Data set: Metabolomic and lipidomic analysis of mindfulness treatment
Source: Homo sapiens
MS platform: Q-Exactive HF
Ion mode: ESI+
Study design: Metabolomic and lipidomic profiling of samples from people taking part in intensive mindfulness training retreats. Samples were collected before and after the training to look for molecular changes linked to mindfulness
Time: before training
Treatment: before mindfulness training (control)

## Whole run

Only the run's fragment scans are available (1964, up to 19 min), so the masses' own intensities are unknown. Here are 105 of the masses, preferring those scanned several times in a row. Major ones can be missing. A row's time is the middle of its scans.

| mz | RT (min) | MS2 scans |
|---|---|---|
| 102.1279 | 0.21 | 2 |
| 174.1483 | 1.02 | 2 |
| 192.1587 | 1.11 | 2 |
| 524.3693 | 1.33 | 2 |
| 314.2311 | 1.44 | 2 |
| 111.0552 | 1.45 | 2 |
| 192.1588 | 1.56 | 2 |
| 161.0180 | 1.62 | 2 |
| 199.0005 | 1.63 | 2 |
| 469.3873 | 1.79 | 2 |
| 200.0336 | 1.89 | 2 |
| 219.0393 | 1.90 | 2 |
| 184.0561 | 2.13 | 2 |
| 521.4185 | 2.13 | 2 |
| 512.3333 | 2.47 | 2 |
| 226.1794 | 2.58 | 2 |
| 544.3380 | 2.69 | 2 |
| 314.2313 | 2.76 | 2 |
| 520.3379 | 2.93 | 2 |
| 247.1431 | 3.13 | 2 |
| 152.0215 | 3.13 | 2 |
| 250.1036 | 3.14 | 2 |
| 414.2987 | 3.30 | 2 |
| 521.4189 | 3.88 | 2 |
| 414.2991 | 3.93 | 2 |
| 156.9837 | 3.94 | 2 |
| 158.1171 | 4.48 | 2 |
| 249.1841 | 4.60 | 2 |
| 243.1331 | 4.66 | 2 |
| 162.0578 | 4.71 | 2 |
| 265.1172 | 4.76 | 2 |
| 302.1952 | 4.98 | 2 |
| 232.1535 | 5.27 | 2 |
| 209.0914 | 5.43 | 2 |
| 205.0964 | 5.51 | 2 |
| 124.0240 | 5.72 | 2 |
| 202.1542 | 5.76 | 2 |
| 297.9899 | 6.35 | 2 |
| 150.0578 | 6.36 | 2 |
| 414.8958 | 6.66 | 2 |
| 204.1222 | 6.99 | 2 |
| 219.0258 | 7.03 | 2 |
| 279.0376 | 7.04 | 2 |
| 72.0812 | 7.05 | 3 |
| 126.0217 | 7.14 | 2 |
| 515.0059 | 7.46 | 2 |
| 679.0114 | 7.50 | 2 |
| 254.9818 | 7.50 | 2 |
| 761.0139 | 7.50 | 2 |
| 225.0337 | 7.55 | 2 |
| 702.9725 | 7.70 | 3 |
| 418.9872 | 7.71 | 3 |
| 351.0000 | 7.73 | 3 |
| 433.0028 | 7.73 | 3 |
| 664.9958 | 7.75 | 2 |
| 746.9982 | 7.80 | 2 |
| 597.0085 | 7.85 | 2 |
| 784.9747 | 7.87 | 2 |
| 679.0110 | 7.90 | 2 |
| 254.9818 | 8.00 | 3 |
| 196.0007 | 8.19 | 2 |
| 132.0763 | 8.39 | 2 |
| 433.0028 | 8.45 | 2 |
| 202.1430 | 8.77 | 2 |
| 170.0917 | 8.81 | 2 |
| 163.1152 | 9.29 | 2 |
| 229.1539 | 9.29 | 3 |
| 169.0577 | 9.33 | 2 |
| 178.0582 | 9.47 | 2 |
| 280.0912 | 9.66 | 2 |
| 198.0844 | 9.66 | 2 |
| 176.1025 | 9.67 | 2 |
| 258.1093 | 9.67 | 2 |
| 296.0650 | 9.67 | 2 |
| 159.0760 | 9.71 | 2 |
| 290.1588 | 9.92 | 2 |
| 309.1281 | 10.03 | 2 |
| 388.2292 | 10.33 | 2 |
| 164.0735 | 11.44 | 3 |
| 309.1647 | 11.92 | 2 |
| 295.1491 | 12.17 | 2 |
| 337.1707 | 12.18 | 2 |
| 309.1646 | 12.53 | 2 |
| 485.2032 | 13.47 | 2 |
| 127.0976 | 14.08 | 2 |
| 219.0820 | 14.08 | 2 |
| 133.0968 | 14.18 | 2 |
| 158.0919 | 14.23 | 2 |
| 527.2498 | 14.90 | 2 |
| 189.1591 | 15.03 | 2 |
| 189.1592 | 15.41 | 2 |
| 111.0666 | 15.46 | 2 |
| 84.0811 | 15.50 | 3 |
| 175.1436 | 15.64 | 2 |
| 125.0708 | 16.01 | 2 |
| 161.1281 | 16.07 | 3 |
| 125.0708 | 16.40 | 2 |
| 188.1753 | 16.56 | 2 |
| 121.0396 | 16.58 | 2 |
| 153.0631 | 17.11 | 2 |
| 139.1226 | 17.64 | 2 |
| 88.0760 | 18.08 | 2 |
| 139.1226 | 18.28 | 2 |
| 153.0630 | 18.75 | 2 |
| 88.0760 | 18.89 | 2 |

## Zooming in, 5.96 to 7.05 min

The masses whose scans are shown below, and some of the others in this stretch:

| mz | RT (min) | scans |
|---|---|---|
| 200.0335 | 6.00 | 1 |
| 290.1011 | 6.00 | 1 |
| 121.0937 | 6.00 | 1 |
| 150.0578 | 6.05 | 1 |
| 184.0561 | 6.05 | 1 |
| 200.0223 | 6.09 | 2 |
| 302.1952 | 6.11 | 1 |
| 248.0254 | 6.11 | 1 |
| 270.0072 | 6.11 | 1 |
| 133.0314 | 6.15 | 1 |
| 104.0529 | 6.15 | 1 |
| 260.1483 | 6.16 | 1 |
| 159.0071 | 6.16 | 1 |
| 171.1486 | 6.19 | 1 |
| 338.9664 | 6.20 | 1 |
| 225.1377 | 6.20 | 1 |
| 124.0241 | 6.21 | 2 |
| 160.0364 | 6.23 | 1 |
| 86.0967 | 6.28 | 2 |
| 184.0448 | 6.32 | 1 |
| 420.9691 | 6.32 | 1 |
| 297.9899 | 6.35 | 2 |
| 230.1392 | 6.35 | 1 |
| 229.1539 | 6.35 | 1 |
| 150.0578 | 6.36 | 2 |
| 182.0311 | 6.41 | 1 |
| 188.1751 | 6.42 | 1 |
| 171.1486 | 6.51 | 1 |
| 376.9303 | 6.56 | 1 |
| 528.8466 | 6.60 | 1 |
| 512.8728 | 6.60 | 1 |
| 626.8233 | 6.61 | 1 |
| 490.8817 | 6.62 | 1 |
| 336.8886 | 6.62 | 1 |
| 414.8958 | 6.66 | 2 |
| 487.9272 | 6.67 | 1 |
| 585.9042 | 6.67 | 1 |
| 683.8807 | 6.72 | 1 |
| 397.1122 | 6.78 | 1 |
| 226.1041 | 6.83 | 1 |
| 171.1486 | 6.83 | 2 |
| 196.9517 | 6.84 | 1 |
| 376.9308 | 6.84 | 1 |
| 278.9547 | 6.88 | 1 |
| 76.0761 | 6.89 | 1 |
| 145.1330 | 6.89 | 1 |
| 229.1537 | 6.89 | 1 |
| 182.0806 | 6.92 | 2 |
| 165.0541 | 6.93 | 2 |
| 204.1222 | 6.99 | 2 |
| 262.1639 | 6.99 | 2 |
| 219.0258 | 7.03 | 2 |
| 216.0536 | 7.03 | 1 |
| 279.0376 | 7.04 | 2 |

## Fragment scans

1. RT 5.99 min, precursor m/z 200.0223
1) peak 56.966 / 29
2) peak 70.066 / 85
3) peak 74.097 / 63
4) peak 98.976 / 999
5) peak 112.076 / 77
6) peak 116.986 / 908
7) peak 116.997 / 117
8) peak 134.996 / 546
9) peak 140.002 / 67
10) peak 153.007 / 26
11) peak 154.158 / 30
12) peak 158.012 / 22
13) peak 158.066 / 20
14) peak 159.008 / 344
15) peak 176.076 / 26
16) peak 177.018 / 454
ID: Reads as inorganic or metal-containing ion.

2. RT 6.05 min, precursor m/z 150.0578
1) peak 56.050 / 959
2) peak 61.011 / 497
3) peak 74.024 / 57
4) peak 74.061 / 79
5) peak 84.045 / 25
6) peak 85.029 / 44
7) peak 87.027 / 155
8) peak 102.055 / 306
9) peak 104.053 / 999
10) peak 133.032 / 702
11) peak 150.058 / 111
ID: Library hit: Methionine; C5H11NO2S; [M+H]+; CSCCC(N)C(=O)O.
Peak assignments:
  56.050: C3H6N+ (loss of C2H6O2S)
  61.011: C2H5S+ (loss of C3H7NO2)
  74.024: C2H4NO2+ (loss of C3H8S)
  74.061: C3H8NO+ (loss of C2H4OS)
  84.045: C4H6NO+
  85.029: C4H5O2+
  87.027: C4H7S+ (loss of CH5NO2)
  102.055: C4H8NO2+ (loss of CH4S)
  104.053: C4H10NS+ (loss of CH2O2)
  133.032: C5H9O2S+ (loss of NH3)
  150.058: precursor

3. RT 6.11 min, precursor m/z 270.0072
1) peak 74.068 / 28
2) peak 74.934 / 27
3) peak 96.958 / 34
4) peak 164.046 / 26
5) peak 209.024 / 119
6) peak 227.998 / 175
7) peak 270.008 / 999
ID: Formula candidates: C12H10Cl2NO2+ 0.49. Losses from the precursor: C2H2O to 227.998.

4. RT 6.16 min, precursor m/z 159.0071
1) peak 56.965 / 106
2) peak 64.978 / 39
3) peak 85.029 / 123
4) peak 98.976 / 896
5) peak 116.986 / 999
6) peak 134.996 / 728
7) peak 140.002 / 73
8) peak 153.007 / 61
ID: Reads as inorganic or metal-containing ion.

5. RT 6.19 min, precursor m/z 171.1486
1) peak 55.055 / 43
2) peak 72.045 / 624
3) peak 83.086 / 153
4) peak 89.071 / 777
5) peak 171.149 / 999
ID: Likely formula C9H18N2O ([M+H]+, ion C9H19N2O+).
Chance of each structure for C9H18N2O [M+H]+:
  0.28 3-Cyclohexyl-1,1-dimethylurea, CN(C)C(=O)NC1CCCCC1
  0.72 something else
Peak assignments:
  55.055: C4H7+
  72.045: C3H6NO+ (loss of C6H13N)
  83.086: C6H11+ (loss of C3H8N2O)
  89.071: C3H9N2O+ (loss of C6H10)
  171.149: precursor

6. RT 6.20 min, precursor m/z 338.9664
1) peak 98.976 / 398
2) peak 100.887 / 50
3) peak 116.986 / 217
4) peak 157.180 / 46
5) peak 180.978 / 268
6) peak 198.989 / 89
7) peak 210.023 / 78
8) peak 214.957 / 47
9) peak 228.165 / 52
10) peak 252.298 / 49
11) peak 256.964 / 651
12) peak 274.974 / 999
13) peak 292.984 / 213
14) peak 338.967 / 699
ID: Reads as inorganic or metal-containing ion.

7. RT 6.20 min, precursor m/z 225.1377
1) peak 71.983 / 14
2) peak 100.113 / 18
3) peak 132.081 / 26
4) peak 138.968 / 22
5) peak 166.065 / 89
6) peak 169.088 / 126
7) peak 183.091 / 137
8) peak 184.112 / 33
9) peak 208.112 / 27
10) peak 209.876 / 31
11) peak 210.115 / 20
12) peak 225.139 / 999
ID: Likely formula C15H16N2 ([M+H]+, ion C15H17N2+).
Peak assignments:
  132.081: C9H10N+ (loss of C6H7N)
  166.065: C12H8N+ (loss of C3H9N)
  169.088: C12H11N+•
  183.091: C12H11N2+ (loss of C3H6)
  184.112: C13H14N+ (loss of C2H3N)
  208.112: C15H14N+ (loss of NH3)
  210.115: C14H14N2+•
  225.139: precursor

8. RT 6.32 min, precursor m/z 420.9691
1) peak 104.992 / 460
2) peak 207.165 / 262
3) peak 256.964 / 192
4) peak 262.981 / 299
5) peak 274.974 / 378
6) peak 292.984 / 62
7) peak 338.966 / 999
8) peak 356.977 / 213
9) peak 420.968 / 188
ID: Reads as inorganic or metal-containing ion.

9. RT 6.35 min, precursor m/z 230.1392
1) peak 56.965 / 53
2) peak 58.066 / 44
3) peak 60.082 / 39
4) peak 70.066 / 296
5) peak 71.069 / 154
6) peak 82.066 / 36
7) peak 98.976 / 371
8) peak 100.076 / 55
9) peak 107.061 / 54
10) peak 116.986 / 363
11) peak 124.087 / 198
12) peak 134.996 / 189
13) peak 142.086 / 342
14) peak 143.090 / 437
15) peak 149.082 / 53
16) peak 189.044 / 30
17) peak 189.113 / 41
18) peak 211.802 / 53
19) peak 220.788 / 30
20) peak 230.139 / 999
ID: Tentative composition C12H16N5+. This spectrum alone may not be enough to confirm it.

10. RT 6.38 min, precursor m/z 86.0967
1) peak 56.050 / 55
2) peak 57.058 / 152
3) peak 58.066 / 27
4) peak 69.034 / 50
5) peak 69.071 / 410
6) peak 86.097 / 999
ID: Losses from the precursor: NH3 to 69.071. Small ions: 69.071 C5H9+, 56.050 C3H6N+.

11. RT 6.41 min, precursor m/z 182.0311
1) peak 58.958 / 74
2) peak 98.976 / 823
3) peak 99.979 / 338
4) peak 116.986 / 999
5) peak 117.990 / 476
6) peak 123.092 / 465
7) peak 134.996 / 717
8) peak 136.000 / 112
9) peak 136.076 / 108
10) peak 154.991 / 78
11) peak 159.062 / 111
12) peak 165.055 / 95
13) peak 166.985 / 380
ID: Unassigned.

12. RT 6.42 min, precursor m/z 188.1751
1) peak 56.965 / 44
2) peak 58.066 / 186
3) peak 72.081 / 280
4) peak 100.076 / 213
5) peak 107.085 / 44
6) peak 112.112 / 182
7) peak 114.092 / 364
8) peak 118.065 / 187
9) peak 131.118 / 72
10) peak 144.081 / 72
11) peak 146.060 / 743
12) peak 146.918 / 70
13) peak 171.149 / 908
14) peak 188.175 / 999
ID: Tentatively N1-Acetylspermidine, CC(=O)NCCCNCCCCN (C9H21N3O, [M+H]+).
Chance of each structure for C9H21N3O [M+H]+:
  0.69 N1-Acetylspermidine, CC(=O)NCCCNCCCCN
  0.31 something else
Peak assignments:
  58.066: C3H8N+
  72.081: C4H10N+
  100.076: C5H10NO+ (loss of C4H12N2)
  112.112: C7H14N+ (loss of C2H8N2O)
  114.092: C6H12NO+ (loss of C3H10N2)
  131.118: C6H15N2O+ (loss of C3H7N)
  171.149: C9H19N2O+ (loss of NH3)
  188.175: precursor

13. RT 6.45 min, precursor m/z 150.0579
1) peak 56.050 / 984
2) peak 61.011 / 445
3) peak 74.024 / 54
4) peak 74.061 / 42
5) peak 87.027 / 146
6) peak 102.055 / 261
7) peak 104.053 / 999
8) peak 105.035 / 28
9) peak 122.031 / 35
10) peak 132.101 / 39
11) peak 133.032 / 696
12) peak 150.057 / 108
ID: Putatively Methionine (C5H11NO2S, [M+H]+): CSCCC(N)C(=O)O.
Peak assignments:
  56.050: C3H6N+ (loss of C2H6O2S)
  61.011: C2H5S+ (loss of C3H7NO2)
  74.024: C2H4NO2+ (loss of C3H8S)
  74.061: C3H8NO+ (loss of C2H4OS)
  87.027: C4H7S+ (loss of CH5NO2)
  102.055: C4H8NO2+ (loss of CH4S)
  104.053: C4H10NS+ (loss of CH2O2)
  133.032: C5H9O2S+ (loss of NH3)
  150.057: precursor

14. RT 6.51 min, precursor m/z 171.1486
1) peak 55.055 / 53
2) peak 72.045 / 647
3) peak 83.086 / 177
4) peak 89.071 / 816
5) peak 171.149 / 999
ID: Likely formula C9H18N2O ([M+H]+, ion C9H19N2O+).
Chance of each structure for C9H18N2O [M+H]+:
  0.28 3-Cyclohexyl-1,1-dimethylurea, CN(C)C(=O)NC1CCCCC1
  0.72 something else
Peak assignments:
  55.055: C4H7+
  72.045: C3H6NO+ (loss of C6H13N)
  83.086: C6H11+ (loss of C3H8N2O)
  89.071: C3H9N2O+ (loss of C6H10)
  171.149: precursor

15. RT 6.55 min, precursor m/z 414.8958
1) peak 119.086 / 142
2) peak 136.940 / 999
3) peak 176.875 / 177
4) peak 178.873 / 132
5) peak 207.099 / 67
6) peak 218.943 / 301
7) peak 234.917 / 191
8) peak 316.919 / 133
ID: Losses from the precursor: H3PO4 to 316.919. Small ions: 119.086 C9H11+.

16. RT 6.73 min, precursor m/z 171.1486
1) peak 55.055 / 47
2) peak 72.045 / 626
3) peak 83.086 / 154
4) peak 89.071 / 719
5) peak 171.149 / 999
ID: Likely formula C9H18N2O ([M+H]+, ion C9H19N2O+).
Chance of each structure for C9H18N2O [M+H]+:
  0.28 3-Cyclohexyl-1,1-dimethylurea, CN(C)C(=O)NC1CCCCC1
  0.72 something else
Peak assignments:
  55.055: C4H7+
  72.045: C3H6NO+ (loss of C6H13N)
  83.086: C6H11+ (loss of C3H8N2O)
  89.071: C3H9N2O+ (loss of C6H10)
  171.149: precursor

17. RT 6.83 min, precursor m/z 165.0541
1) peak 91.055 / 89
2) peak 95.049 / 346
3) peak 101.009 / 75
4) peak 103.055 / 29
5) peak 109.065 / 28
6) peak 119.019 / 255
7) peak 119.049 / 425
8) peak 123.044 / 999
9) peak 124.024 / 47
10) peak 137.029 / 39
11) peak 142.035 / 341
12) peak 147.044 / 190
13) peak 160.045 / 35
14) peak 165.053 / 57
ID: Composition C9H9O3+; not identified further.
Peak assignments:
  91.055: C7H7+ (loss of C2H2O3)
  95.049: C6H7O+ (loss of C3H2O2)
  119.049: C8H7O+ (loss of CH2O2)
  123.044: C7H7O2+ (loss of C2H2O)
  147.044: C9H7O2+ (loss of H2O)
  165.053: precursor

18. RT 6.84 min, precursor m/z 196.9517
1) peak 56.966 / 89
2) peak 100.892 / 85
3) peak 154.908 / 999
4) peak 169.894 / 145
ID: Reads as inorganic or metal-containing ion.

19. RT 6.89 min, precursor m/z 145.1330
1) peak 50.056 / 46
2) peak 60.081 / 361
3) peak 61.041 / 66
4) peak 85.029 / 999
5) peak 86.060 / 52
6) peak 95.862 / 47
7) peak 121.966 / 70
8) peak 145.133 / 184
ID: Likely formula C7H16N2O ([M+H]+, ion C7H17N2O+).

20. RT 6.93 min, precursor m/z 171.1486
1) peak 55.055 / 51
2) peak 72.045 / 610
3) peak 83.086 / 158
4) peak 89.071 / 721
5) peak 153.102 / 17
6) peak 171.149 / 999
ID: Likely formula C9H18N2O ([M+H]+, ion C9H19N2O+).
Chance of each structure for C9H18N2O [M+H]+:
  0.28 3-Cyclohexyl-1,1-dimethylurea, CN(C)C(=O)NC1CCCCC1
  0.72 something else
Peak assignments:
  55.055: C4H7+
  72.045: C3H6NO+ (loss of C6H13N)
  83.086: C6H11+ (loss of C3H8N2O)
  89.071: C3H9N2O+ (loss of C6H10)
  171.149: precursor

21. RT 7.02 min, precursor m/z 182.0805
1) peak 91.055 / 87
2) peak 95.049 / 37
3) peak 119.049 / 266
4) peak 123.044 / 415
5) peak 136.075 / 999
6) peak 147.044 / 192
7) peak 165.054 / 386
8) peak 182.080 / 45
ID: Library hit: Tyrosine; C9H11NO3; [M+H]+; OC(=O)C(N)Cc1ccc(O)cc1.
Peak assignments:
  91.055: C7H7+ (loss of C2H5NO3)
  95.049: C6H7O+ (loss of C3H5NO2)
  119.049: C8H7O+ (loss of CH5NO2)
  123.044: C7H7O2+ (loss of C2H5NO)
  136.075: C8H10NO+ (loss of CH2O2)
  147.044: C9H7O2+ (loss of H2O + NH3)
  165.054: C9H9O3+ (loss of NH3)
  182.080: precursor

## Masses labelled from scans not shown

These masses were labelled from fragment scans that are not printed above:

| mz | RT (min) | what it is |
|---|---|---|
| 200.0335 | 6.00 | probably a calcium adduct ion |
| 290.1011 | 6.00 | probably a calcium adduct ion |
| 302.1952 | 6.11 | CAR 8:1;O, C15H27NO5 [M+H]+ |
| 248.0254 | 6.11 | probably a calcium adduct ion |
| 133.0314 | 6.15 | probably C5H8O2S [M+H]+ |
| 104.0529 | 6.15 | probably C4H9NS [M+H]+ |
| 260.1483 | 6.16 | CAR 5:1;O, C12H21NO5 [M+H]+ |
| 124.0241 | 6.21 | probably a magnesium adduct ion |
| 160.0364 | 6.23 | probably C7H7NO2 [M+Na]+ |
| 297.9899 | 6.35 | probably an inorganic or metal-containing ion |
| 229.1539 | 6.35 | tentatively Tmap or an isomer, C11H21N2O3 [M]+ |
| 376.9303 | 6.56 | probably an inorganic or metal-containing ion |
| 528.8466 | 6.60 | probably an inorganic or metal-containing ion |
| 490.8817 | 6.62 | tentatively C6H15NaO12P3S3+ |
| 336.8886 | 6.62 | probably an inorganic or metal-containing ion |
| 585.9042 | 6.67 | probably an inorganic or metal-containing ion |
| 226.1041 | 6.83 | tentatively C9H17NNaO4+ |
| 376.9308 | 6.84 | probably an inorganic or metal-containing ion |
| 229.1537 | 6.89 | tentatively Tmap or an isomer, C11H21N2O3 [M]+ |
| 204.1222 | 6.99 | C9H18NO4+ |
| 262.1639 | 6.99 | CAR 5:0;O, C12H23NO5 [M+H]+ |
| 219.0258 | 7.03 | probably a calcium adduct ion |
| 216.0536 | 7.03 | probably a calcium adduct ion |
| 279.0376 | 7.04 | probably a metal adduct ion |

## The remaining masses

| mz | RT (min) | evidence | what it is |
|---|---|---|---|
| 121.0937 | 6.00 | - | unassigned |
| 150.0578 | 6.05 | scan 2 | putatively Methionine, C5H11NO2S [M+H]+ |
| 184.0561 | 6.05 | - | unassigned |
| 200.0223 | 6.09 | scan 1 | probably an inorganic or metal-containing ion |
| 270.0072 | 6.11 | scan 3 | unassigned |
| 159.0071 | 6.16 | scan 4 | probably an inorganic or metal-containing ion |
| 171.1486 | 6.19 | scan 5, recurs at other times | probably C9H18N2O [M+H]+ (perhaps background, or a peak's tail) |
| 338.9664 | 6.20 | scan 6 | probably an inorganic or metal-containing ion |
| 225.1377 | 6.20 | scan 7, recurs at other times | probably C15H16N2 [M+H]+ (perhaps background, or a peak's tail) |
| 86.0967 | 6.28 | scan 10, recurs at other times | unassigned (perhaps background, or a peak's tail) |
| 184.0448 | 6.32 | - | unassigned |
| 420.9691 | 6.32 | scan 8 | probably an inorganic or metal-containing ion |
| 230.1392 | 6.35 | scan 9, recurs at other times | tentatively C12H16N5+ (perhaps background, or a peak's tail) |
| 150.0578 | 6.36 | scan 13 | putatively Methionine, C5H11NO2S [M+H]+ |
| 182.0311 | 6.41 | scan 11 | unassigned |
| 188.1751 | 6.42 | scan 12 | tentatively N1-Acetylspermidine, C9H21N3O [M+H]+ |
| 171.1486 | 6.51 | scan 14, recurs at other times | probably C9H18N2O [M+H]+ (perhaps background, or a peak's tail) |
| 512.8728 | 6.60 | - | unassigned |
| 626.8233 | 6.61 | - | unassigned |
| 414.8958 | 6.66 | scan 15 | unassigned |
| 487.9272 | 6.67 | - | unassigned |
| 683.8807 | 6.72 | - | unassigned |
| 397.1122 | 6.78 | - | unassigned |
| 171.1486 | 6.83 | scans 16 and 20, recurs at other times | probably C9H18N2O [M+H]+ (perhaps background, or a peak's tail) |
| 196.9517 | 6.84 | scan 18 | probably an inorganic or metal-containing ion |
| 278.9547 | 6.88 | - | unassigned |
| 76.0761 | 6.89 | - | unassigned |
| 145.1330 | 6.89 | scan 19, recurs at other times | probably C7H16N2O [M+H]+ (perhaps background, or a peak's tail) |
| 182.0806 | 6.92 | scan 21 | putatively Tyrosine, C9H11NO3 [M+H]+ |
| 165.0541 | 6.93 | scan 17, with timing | probably [M+H-NH3]+ of the molecule that gives 182.0806 (putatively Tyrosine) |

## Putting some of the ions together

- At 6.92 min, 2 masses probably come from one molecule, putatively Tyrosine (C9H11NO3): 182.0806 [M+H]+ and 165.0541 [M+H-NH3]+.